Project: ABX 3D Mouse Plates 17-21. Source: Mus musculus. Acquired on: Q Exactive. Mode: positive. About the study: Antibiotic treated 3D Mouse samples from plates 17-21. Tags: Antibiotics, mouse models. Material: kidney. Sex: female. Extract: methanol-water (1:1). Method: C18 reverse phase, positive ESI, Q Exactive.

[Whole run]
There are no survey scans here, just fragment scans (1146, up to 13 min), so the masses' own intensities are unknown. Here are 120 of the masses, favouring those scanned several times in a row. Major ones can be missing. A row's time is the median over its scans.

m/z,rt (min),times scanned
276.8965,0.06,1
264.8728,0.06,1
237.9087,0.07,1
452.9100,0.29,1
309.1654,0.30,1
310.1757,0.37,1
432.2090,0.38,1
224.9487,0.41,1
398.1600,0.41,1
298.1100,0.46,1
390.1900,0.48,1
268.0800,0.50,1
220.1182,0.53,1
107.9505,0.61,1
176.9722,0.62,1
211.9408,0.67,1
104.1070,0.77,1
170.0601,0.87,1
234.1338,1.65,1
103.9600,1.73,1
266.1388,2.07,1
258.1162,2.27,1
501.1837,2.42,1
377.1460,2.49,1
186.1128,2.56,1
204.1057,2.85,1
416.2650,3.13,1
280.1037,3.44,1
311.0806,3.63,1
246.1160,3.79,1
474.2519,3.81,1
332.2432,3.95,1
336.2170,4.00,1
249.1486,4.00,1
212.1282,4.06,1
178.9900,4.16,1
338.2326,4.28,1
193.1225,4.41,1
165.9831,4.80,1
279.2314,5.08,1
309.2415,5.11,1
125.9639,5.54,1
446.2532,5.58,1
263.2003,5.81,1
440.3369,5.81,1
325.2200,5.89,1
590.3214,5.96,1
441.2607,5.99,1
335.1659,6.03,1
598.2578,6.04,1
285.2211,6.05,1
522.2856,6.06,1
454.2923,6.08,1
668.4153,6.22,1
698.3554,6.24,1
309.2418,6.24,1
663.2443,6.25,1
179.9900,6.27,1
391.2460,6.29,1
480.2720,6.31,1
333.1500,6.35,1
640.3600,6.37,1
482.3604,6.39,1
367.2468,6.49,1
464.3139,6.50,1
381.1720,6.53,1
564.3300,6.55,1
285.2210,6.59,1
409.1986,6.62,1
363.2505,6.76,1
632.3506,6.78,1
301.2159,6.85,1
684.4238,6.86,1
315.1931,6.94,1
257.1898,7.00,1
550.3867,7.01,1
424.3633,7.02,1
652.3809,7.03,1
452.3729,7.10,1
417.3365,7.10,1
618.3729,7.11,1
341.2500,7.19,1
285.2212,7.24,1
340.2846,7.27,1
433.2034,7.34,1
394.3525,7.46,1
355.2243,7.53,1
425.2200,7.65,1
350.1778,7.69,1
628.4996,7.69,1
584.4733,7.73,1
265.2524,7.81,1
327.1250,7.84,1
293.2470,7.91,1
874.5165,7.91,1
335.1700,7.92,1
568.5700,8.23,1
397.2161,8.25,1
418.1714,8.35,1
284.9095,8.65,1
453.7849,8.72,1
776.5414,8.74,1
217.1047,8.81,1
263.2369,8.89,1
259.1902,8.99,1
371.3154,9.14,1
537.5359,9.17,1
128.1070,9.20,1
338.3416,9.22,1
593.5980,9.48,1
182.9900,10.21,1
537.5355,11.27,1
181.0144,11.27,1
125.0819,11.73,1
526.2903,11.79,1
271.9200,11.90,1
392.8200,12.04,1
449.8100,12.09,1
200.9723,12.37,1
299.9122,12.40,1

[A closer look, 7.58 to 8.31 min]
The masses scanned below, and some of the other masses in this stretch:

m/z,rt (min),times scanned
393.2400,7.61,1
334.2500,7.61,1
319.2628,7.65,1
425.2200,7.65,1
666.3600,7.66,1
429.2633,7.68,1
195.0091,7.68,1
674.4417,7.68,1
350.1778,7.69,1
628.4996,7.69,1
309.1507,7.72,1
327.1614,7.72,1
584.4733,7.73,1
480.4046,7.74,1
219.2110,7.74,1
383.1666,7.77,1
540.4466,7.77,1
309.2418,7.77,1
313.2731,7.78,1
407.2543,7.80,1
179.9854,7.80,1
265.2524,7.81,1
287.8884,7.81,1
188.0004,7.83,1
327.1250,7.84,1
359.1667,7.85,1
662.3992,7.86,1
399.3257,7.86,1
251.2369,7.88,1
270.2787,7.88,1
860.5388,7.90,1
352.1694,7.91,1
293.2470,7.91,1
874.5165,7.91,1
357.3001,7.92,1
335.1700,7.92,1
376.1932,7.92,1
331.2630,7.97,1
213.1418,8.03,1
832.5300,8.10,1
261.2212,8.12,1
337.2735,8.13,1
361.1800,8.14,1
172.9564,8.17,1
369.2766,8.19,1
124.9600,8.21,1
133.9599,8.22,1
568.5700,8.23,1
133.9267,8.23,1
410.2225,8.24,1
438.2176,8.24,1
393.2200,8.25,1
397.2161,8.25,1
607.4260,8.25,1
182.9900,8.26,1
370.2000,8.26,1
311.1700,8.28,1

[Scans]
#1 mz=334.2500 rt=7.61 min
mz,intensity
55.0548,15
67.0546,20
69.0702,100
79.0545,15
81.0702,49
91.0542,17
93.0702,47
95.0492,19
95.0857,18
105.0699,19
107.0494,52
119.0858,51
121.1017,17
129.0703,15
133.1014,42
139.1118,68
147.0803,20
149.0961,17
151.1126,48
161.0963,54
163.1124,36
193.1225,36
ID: Fragments with one fitting formula: 163.1124 C11H15O+, 149.0961 C10H13O+, 139.1118 C9H15O+, 133.1014 C10H13+, 129.0703 C10H9+, 121.1017 C9H13+, 119.0858 C9H11+, 107.0494 C7H7O+, 105.0699 C8H9+, 95.0857 C7H11+, 95.0492 C6H7O+, 93.0702 C7H9+, 91.0542 C7H7+, 81.0702 C6H9+, 79.0545 C6H7+, 69.0702 C5H9+, 67.0546 C5H7+, 55.0548 C4H7+.

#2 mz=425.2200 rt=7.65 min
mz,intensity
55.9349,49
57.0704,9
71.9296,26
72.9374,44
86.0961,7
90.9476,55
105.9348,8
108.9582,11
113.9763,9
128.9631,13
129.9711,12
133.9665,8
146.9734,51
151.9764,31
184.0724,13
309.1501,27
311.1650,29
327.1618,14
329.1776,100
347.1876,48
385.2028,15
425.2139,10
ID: Fragments with one fitting formula: 86.0961 C5H12N+, 57.0704 C4H9+.

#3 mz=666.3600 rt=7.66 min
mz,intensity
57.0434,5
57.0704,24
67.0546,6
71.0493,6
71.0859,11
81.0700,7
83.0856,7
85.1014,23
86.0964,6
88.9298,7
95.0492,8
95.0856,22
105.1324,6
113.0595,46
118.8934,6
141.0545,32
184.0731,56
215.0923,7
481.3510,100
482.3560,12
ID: Tentatively the lipid PS 25:2;O2 (C31H56NO12P, [M+H]+).
Peaks: 57.0704 = C4H9+ | 67.0546 = C5H7+ | 71.0493 = C4H7O+ | 71.0859 = C5H11+ | 81.0700 = C6H9+ | 83.0856 = C6H11+ | 85.1014 = C6H13+ | 86.0964 = C5H12N+ | 95.0492 = C6H7O+ | 95.0856 = C7H11+ | 113.0595 = C6H9O2+ | 141.0545 = C7H9O3+ | 184.0731 = C5H15NO4P+ | 215.0923 = C10H15O5+ | 481.3510 = C28H49O6+

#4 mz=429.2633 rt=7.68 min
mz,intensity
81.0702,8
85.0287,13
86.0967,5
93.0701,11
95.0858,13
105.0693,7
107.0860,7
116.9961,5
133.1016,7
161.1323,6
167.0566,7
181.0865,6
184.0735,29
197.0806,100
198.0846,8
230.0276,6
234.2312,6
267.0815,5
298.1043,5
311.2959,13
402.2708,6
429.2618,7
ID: Fragments with one fitting formula: 161.1323 C12H17+, 133.1016 C10H13+, 107.0860 C8H11+, 105.0693 C8H9+, 95.0858 C7H11+, 93.0701 C7H9+, 86.0967 C5H12N+, 85.0287 C4H5O2+, 81.0702 C6H9+.

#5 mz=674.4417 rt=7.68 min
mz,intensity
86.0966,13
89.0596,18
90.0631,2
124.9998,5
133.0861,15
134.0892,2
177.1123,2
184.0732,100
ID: Ion formula probably C35H65NO9P+. Class: Glycerophospholipids.
Peaks: 86.0966 = C5H12N+ | 124.9998 = C2H6O4P+ | 184.0732 = C5H15NO4P+

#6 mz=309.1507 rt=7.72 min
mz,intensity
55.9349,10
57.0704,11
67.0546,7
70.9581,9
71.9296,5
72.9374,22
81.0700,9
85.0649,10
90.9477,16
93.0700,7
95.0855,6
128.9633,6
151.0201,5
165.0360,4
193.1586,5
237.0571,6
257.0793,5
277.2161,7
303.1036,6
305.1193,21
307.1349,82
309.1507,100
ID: Fragments with one fitting formula: 95.0855 C7H11+, 93.0700 C7H9+, 85.0649 C5H9O+, 81.0700 C6H9+, 67.0546 C5H7+, 57.0704 C4H9+.

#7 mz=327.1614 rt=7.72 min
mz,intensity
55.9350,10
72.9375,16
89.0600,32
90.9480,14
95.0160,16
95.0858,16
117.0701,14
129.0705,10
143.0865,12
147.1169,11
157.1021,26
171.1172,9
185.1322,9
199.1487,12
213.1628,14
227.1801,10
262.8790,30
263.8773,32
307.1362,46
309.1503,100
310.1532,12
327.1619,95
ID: Ion formula probably C18H20FN4O+.
Peaks: 95.0160 = C5H2FN+• | 95.0858 = C7H11+ | 147.1169 = C11H15+ | 185.1322 = C14H17+ | 309.1503 = C18H18FN4+ | 327.1619 = C18H20FN4O+ precursor

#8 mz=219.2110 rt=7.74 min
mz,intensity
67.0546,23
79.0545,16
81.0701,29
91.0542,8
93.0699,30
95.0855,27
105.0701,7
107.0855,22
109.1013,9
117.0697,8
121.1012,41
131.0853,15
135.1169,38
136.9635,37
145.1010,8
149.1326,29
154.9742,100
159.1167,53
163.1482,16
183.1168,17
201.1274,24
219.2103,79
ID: The ion is C16H27+.
Possible structures for C16H28O [M+H-H2O]+ (probability): 14% 1-(2-ethylcyclopropyl)undeca-2,4-dien-6-ol, CCCCCC(O)C=CC=CCC1CC1CC | 7% CCC=CCC=CC=CC(O)CCCCCC (in silico) | 79% something else
Peaks: 67.0546 = C5H7+ | 79.0545 = C6H7+ | 81.0701 = C6H9+ | 91.0542 = C7H7+ | 93.0699 = C7H9+ | 95.0855 = C7H11+ | 105.0701 = C8H9+ | 107.0855 = C8H11+ | 109.1013 = C8H13+ | 121.1012 = C9H13+ | 135.1169 = C10H15+ | 149.1326 = C11H17+ | 163.1482 = C12H19+ | 219.2103 = C16H27+ precursor

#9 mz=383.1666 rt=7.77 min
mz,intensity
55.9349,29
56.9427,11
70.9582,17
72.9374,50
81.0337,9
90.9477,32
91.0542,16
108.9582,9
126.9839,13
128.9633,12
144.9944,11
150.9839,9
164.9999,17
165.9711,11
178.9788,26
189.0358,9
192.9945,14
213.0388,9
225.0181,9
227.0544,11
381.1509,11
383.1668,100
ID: Likely iron adduct ion: FeC14H35N2O4S+.

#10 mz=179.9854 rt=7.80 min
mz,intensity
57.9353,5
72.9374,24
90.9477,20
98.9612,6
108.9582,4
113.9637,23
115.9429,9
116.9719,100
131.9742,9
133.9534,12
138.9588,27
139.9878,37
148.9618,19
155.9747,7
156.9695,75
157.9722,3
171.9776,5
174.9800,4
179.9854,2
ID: Likely iron adduct ion: FeC5H6N3O+.

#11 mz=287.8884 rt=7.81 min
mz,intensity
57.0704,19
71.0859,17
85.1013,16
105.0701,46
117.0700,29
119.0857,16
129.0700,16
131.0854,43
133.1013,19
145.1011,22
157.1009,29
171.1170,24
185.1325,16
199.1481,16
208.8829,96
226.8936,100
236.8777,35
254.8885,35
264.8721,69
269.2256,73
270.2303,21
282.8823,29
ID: Fragments with one fitting formula: 85.1013 C6H13+, 71.0859 C5H11+, 57.0704 C4H9+.

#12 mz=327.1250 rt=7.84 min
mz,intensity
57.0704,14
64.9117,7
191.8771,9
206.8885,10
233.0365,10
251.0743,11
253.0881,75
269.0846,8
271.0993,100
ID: Fragments with one fitting formula: 57.0704 C4H9+. Tentative formulas, best first: C18H20N2O2P+ 0.24.

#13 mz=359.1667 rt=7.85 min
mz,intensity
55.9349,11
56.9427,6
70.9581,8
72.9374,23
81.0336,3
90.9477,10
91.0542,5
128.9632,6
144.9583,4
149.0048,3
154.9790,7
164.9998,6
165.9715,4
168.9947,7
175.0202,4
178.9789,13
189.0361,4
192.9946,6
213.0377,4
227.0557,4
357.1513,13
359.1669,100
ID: Likely iron adduct ion: FeC17H34NOCl+.

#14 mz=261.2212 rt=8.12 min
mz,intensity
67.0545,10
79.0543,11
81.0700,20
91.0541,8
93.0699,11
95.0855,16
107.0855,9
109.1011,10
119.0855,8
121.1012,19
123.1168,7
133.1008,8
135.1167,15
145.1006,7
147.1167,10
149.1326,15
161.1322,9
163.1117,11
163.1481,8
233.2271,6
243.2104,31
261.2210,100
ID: The ion is C18H29O+. Class: Fatty Acyls.
Peaks: 67.0545 = C5H7+ | 79.0543 = C6H7+ | 81.0700 = C6H9+ | 91.0541 = C7H7+ | 93.0699 = C7H9+ | 95.0855 = C7H11+ | 107.0855 = C8H11+ | 109.1011 = C8H13+ | 119.0855 = C9H11+ | 121.1012 = C9H13+ | 123.1168 = C9H15+ | 133.1008 = C10H13+ | 135.1167 = C10H15+ | 145.1006 = C11H13+ | 147.1167 = C11H15+ | 149.1326 = C11H17+ | 161.1322 = C12H17+ | 163.1117 = C11H15O+ | 163.1481 = C12H19+ | 233.2271 = C17H29+ | 243.2104 = C18H27+ | 261.2210 = C18H29O+ precursor

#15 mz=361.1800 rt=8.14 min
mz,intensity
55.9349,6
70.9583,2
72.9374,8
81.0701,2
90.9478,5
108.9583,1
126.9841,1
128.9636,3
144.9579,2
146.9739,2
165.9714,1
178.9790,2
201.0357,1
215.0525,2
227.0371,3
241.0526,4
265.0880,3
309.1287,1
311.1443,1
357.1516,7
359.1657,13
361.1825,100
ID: Likely iron adduct ion: FeC18H31N3O+.

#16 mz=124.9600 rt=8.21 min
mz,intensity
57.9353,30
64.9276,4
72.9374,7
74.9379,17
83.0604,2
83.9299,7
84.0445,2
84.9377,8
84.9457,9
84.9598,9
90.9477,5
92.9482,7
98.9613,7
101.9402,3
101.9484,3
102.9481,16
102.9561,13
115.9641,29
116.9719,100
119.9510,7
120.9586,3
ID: Likely inorganic or metal-containing ion.

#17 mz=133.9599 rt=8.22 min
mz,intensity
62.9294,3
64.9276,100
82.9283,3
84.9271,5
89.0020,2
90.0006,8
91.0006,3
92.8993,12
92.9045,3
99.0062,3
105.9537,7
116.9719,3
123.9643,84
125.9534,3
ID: Likely inorganic or metal-containing ion.

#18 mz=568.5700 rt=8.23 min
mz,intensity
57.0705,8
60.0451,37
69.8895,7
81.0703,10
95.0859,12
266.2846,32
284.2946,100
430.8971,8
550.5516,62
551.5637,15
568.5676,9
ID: Likely the lipid Cer 36:0;O2 (C36H73NO3, [M+H]+).
Peaks: 57.0705 = C4H9+ | 60.0451 = C2H6NO+ | 81.0703 = C6H9+ | 95.0859 = C7H11+ | 266.2846 = C18H36N+ | 284.2946 = C18H38NO+ | 568.5676 = C36H74NO3+ precursor

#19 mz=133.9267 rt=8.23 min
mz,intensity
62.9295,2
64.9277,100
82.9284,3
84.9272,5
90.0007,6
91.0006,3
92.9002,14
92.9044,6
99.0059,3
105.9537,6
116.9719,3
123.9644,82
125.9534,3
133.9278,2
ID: Likely inorganic or metal-containing ion.

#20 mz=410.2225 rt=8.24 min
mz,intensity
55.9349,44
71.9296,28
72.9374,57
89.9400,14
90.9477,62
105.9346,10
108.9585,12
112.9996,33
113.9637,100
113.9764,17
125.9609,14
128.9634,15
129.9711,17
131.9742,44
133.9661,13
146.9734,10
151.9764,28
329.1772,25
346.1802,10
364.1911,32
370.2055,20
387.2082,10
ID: Not annotated.

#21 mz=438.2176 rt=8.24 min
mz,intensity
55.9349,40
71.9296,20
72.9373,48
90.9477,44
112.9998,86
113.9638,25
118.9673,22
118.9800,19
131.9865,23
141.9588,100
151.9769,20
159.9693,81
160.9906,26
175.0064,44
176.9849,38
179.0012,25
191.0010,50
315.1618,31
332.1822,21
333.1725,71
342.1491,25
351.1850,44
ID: No annotation.

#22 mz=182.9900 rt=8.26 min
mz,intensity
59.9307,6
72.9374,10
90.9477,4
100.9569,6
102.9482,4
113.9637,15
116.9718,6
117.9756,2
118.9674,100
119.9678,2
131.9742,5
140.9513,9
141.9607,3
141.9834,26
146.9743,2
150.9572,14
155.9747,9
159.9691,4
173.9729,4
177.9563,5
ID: Likely inorganic or metal-containing ion.

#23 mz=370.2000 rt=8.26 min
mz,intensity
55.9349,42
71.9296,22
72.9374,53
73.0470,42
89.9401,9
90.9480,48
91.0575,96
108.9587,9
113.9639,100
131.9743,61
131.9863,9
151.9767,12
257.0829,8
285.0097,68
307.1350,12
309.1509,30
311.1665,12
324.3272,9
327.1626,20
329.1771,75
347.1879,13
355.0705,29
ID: Likely iron adduct ion: FeC14H35N4O2Na+.

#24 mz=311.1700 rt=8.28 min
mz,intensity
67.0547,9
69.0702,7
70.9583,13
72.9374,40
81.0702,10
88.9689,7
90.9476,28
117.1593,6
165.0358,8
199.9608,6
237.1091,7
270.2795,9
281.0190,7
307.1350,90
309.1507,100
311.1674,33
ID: Fragments with one fitting formula: 81.0702 C6H9+, 69.0702 C5H9+, 67.0547 C5H7+.

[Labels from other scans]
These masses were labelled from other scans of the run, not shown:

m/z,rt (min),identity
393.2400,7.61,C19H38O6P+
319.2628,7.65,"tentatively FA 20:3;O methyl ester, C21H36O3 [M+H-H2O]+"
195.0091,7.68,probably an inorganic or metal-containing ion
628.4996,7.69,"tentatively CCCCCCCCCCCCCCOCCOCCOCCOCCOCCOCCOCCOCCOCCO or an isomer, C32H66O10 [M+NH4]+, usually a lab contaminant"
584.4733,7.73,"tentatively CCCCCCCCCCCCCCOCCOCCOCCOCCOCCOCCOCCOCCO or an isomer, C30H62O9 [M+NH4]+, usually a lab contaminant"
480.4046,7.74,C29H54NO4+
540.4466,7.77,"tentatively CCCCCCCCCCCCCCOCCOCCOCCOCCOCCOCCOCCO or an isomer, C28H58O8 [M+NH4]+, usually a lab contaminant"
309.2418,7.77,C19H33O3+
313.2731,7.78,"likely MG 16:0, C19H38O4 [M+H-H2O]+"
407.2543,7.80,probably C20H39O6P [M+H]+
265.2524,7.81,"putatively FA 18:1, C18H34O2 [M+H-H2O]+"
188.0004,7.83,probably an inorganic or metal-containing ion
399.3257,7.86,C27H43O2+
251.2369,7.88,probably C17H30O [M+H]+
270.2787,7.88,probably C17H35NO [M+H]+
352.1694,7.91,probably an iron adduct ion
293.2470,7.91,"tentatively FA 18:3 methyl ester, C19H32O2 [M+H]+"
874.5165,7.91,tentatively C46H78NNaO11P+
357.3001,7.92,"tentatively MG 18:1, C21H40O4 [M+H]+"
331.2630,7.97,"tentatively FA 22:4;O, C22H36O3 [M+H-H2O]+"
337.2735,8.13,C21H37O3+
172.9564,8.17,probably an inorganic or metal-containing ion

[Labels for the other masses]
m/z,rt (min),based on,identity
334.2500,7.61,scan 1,unknown
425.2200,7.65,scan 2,unknown
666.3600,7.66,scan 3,"tentatively PS 25:2;O2, C31H56NO12P [M+H]+"
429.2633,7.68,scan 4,unknown
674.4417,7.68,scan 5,tentatively C35H65NO9P+
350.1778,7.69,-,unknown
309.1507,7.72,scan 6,unknown
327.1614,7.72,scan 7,tentatively C18H20FN4O+
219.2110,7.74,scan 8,C16H27+
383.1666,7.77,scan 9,probably an iron adduct ion
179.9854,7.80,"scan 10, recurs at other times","probably an iron adduct ion (perhaps background, or a peak's tail)"
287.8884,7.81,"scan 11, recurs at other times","unknown (perhaps background, or a peak's tail)"
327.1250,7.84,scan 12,unknown
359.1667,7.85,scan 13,probably an iron adduct ion
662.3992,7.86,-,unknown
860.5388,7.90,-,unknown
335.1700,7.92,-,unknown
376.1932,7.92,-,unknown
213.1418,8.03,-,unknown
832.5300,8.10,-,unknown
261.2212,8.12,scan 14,C18H29O+
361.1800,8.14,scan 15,probably an iron adduct ion
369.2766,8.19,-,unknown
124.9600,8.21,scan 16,probably an inorganic or metal-containing ion
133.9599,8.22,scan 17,probably an inorganic or metal-containing ion
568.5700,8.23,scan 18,"likely Cer 36:0;O2, C36H73NO3 [M+H]+"
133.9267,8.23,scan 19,probably an inorganic or metal-containing ion
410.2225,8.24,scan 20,unknown
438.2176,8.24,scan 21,unknown
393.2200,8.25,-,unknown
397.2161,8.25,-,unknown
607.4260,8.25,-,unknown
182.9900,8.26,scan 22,probably an inorganic or metal-containing ion
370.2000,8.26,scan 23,probably an iron adduct ion
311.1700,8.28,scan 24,unknown